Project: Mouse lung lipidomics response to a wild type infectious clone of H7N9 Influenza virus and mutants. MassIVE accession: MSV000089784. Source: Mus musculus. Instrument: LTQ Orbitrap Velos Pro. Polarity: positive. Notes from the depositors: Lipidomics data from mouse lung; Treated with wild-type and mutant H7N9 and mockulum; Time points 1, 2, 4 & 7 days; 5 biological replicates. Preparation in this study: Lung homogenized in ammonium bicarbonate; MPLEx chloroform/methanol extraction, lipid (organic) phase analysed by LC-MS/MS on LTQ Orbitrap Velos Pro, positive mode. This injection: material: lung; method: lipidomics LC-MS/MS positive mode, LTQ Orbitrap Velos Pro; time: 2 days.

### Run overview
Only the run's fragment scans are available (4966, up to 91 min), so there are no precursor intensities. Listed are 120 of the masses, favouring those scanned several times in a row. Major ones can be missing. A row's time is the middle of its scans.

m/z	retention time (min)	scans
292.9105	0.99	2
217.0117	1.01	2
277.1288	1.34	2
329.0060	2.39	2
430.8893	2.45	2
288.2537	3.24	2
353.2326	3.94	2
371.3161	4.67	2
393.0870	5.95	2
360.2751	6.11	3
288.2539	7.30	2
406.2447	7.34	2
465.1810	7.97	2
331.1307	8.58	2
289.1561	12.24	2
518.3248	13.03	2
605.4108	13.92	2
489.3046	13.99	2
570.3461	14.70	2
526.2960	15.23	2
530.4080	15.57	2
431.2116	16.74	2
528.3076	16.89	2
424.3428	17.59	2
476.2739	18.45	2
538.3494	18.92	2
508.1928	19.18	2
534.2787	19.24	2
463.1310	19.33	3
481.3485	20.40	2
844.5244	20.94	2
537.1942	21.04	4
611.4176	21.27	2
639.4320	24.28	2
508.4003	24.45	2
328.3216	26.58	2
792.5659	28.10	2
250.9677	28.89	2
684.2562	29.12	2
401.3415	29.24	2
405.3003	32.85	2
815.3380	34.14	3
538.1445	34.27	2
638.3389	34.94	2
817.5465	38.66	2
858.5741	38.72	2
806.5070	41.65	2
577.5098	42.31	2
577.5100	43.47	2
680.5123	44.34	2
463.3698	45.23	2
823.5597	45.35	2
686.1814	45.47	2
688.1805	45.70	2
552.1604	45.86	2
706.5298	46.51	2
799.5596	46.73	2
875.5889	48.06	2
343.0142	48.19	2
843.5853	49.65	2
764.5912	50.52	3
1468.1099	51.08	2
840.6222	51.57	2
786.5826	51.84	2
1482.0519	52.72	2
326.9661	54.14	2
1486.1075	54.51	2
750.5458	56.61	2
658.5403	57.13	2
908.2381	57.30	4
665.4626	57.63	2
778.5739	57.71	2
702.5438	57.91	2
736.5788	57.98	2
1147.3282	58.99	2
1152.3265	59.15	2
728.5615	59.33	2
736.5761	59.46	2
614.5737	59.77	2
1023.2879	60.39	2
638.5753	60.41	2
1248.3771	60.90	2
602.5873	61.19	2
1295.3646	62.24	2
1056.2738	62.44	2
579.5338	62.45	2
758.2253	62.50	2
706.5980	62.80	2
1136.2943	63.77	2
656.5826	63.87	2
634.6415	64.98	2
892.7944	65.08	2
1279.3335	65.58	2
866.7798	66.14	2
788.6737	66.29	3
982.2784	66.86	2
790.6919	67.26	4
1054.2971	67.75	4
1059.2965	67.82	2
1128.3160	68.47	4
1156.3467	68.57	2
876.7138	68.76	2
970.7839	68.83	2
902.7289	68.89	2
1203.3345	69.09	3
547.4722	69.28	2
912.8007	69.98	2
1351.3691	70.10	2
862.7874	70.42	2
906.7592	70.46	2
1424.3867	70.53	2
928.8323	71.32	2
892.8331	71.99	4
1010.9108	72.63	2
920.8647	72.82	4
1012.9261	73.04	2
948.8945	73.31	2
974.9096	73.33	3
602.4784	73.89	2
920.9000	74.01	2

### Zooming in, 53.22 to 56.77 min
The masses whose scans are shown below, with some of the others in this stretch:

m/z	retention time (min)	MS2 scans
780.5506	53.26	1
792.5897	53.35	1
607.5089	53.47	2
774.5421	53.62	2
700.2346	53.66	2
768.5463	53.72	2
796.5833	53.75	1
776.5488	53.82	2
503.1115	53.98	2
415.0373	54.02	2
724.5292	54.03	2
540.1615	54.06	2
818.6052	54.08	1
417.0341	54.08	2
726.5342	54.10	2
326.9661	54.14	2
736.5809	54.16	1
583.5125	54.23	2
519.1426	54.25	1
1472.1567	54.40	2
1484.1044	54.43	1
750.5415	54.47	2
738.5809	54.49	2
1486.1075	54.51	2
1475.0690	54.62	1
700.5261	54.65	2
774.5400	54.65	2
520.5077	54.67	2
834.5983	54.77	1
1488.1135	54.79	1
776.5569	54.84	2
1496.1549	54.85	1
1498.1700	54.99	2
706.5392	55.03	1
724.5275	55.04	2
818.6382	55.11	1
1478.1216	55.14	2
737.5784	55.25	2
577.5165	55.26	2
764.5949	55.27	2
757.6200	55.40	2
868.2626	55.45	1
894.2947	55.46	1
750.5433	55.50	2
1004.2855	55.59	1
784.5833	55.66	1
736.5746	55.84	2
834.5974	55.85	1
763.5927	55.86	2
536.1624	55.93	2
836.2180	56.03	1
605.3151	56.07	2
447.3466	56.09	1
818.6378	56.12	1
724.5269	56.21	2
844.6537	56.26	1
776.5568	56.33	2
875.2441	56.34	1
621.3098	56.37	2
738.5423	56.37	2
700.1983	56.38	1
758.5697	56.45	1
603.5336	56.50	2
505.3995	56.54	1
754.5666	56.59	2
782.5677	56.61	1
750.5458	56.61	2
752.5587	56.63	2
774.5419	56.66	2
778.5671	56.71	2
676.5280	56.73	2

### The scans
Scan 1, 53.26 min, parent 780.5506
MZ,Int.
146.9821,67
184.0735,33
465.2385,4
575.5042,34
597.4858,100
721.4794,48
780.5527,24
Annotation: Ion C42H80NNaO8P+, likely [M+Na]+ of C42H80NO8P; structure open. (p = 0.96).
Peaks: 146.9821 = C2H5NaO4P+; 465.2385 = C23H39NaO6P+; 721.4794 = C39H71NaO8P+ loss of C3H9N; 780.5527 = C42H80NNaO8P+ precursor

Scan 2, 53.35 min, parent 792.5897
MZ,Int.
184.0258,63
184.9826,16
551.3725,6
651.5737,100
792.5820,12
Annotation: Best ion formula, uncertain: C46H83NO7P+. A better scan would help confirm this. (p = 0.79).
Peaks: 651.5737 = C44H75O3+

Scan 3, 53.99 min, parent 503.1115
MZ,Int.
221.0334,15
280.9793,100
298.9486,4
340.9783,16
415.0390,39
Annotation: Likely inorganic or metal-containing ion. (p = 0.80)

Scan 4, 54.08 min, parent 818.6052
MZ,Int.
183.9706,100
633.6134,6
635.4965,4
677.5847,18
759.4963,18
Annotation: Best ion formula, uncertain: C48H85NO7P+. Some main peaks are unassigned, so the spectrum may be mixed.

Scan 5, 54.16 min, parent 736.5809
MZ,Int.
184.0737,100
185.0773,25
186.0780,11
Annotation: A weak lead: PC O-32:0;O, C40H82NO8P, [M+H]+. (p = 0.83).
Peaks: 184.0737 = C5H15NO4P+

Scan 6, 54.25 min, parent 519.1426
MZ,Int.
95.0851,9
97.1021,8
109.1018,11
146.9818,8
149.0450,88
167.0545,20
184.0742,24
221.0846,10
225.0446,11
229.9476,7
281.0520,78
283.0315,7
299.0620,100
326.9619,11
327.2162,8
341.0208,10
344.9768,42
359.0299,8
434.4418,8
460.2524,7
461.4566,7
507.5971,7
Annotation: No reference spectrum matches. No confident formula. Fragments with one fitting formula: 109.1018 C8H13+, 95.0851 C7H11+.

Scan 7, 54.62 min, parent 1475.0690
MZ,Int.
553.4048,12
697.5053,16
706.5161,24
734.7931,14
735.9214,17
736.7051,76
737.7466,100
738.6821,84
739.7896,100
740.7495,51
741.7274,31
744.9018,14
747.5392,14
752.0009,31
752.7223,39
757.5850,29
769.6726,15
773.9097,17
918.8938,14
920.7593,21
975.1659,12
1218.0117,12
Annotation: Best ion formula, uncertain: C81H154NO17P2+. Some main peaks are unassigned, so the spectrum may be mixed.

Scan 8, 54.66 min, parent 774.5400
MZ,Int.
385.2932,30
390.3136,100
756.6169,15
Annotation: Ion formula C45H77NO7P+; adduct and structure open. A better scan would help confirm this. (p = 0.98).
Peaks: 390.3136 = C21H45NO3P+

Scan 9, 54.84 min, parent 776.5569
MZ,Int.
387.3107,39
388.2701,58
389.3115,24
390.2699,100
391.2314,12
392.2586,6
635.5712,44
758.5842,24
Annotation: Ion formula C45H79NO7P+; adduct and structure open. A better scan would help confirm this. (p = 0.97).
Peaks: 391.2314 = C29H29N+•

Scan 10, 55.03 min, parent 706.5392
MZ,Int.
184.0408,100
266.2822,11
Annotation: Best ion formula, uncertain: C38H77NO8P+. A better scan would help confirm this.

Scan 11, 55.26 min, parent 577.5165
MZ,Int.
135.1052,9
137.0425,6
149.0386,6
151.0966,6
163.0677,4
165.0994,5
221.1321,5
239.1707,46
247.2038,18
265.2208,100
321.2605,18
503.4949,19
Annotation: Ion formula C37H69O4+; adduct and structure open. A better scan would help confirm this.

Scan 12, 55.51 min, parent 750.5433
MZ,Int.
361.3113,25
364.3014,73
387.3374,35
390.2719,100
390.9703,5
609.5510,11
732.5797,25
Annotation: Best ion formula, uncertain: C43H77NO7P+.

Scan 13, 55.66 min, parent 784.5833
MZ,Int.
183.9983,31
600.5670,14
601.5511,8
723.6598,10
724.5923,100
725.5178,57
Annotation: Best ion formula, uncertain: C42H84NNaO8P+. This ion alone may not settle the call.

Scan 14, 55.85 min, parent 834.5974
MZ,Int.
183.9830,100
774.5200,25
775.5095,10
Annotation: Best ion formula, uncertain: C48H85NO8P+. A better scan would help confirm this. Some main peaks are unassigned, so the spectrum may be mixed.

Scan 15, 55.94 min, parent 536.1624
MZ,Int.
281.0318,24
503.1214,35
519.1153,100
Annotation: Likely siloxane background ion. A better scan would help confirm this. (p = 0.93)

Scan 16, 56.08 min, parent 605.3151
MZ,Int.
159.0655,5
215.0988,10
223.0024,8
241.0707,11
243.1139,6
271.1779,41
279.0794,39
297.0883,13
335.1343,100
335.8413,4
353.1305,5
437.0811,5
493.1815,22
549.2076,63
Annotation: Ion formula C33H51O6P2+; adduct and structure open. A better scan would help confirm this.

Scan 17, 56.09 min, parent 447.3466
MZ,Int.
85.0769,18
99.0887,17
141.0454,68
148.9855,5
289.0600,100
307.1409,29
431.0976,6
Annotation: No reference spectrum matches. No confident formula. Fragments with one fitting formula: 141.0454 C9H5N2+, 85.0769 C4H9N2+.

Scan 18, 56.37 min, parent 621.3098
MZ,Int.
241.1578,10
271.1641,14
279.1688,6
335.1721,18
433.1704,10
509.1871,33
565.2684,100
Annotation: Ion formula C33H51O7P2+; adduct and structure open. A better scan would help confirm this.

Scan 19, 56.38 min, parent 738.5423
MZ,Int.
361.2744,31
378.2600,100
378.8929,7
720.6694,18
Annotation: Best ion formula, uncertain: C42H77NO7P+. A better scan would help confirm this.

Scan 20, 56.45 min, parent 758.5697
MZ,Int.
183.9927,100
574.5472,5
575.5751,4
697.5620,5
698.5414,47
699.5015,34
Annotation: Best ion formula, uncertain: C42H81NO8P+. (p = 0.87). Class: Glycerophospholipids. A better scan would help confirm this.
Peaks: 183.9927 = C7H5O4P+•; 575.5751 = C39H75O2+

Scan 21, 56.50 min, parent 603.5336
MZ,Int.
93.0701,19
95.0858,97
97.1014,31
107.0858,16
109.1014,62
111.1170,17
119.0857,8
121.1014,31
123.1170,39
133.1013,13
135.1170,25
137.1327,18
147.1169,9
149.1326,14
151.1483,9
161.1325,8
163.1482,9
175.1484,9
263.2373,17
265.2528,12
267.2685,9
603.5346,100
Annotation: Ion C39H71O4+, likely [M+H-H2O]+ of C39H72O5; structure open. (p = 0.92).
Peaks: 93.0701 = C7H9+; 95.0858 = C7H11+; 97.1014 = C7H13+; 107.0858 = C8H11+; 109.1014 = C8H13+; 111.1170 = C8H15+; 119.0857 = C9H11+; 121.1014 = C9H13+; 123.1170 = C9H15+; 133.1013 = C10H13+; 135.1170 = C10H15+; 137.1327 = C10H17+; 147.1169 = C11H15+; 149.1326 = C11H17+; 151.1483 = C11H19+; 161.1325 = C12H17+; 163.1482 = C12H19+; 175.1484 = C13H19+; 263.2373 = C18H31O+; 265.2528 = C18H33O+; 267.2685 = C18H35O+; 603.5346 = C39H71O4+ precursor

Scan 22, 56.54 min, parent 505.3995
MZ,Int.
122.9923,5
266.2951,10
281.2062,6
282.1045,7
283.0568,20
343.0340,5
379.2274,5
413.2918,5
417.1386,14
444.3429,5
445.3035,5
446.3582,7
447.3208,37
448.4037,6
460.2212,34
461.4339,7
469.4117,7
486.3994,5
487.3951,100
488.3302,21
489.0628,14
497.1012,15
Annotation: Best ion formula, uncertain: C30H53N2O4+.

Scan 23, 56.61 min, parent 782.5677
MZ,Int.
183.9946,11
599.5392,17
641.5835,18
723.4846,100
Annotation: Best ion formula, uncertain: C42H82NNaO8P+.

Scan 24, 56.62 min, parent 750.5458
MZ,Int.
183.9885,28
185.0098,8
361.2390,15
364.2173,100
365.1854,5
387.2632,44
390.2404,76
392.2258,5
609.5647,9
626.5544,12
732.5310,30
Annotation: Best ion formula, uncertain: C43H77NO7P+. (p = 0.81). Class: Glycerophospholipids. A better scan would help confirm this.
Peaks: 361.2390 = C22H33O4+; 364.2173 = C21H33O3P+•; 390.2404 = C19H37NO5P+; 626.5544 = C41H72NO3+; 732.5310 = C43H75NO6P+ loss of H2O

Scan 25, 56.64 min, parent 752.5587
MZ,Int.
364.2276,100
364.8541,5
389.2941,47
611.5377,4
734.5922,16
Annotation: Probably PE O-38:5, C43H78NO7P, as [M+H]+. (p = 0.72).
Peaks: 364.2276 = C24H30NO2+; 389.2941 = C24H39NO3+•

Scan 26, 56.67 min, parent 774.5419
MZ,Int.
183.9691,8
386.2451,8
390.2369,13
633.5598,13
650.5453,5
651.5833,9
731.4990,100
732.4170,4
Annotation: A weak lead: PE O-38:5, C43H78NO7P, [M+Na]+. This ion alone may not settle the call. (p = 0.66).
Peaks: 731.4990 = C41H73NaO7P+ loss of C2H5N

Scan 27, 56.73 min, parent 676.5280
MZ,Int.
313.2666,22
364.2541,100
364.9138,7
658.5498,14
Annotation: Best ion formula, uncertain: C37H75NO7P+. (p = 0.64)

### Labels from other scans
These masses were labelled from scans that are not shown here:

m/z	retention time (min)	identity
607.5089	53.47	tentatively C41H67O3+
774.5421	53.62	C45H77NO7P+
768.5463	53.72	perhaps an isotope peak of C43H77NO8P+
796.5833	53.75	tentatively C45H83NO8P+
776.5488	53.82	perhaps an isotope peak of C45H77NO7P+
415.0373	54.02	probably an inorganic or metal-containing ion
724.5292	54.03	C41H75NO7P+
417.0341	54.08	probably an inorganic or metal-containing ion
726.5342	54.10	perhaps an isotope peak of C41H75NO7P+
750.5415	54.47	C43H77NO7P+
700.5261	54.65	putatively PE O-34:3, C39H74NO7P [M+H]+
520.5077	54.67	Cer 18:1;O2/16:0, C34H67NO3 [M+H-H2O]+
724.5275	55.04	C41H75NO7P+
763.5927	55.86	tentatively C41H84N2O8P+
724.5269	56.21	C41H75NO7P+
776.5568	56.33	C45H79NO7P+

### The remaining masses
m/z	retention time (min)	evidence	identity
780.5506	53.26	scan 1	probably C42H80NO8P [M+Na]+
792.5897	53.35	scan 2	tentatively C46H83NO7P+
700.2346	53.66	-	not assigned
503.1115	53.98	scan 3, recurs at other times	probably an inorganic or metal-containing ion (perhaps background, or a peak's tail)
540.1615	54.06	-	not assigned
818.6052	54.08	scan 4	tentatively C48H85NO7P+ (the spectrum may be mixed)
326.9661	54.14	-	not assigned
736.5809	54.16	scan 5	tentatively PC O-32:0;O, C40H82NO8P [M+H]+
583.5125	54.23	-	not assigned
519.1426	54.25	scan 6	not assigned
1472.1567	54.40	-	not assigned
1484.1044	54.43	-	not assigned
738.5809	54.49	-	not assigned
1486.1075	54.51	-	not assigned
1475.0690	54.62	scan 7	tentatively C81H154NO17P2+ (the spectrum may be mixed)
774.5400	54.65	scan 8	probably C45H77NO7P+
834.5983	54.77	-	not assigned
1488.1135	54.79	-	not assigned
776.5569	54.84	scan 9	probably C45H79NO7P+
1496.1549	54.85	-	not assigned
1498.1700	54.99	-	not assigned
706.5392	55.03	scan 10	tentatively C38H77NO8P+
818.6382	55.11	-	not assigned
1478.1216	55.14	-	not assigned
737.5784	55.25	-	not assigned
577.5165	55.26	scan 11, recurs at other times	probably C37H69O4+ (perhaps background, or a peak's tail)
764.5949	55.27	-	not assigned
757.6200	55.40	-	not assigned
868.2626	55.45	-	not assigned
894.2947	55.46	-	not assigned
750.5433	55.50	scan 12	tentatively C43H77NO7P+
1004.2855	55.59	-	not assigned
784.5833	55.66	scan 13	tentatively C42H84NNaO8P+
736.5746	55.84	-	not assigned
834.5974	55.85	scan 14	tentatively C48H85NO8P+ (the spectrum may be mixed)
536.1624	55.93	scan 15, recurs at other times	probably a siloxane background ion (perhaps background, or a peak's tail)
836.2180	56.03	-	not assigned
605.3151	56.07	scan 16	probably C33H51O6P2+
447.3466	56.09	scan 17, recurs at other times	not assigned (perhaps background, or a peak's tail)
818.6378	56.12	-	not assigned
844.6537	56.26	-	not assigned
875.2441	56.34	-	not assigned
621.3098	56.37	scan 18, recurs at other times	probably C33H51O7P2+ (perhaps background, or a peak's tail)
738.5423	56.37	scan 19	tentatively C42H77NO7P+
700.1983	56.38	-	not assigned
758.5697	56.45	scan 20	tentatively C42H81NO8P+
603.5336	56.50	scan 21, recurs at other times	probably C39H72O5 [M+H-H2O]+ (perhaps background, or a peak's tail)
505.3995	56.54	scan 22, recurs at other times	tentatively C30H53N2O4+ (perhaps background, or a peak's tail)
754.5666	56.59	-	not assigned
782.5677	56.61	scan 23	tentatively C42H82NNaO8P+
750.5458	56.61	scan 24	tentatively C43H77NO7P+
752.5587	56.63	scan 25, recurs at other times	likely PE O-38:5, C43H78NO7P [M+H]+ (perhaps background, or a peak's tail)
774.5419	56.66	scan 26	tentatively PE O-38:5, C43H78NO7P [M+Na]+
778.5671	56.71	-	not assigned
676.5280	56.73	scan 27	tentatively C37H75NO7P+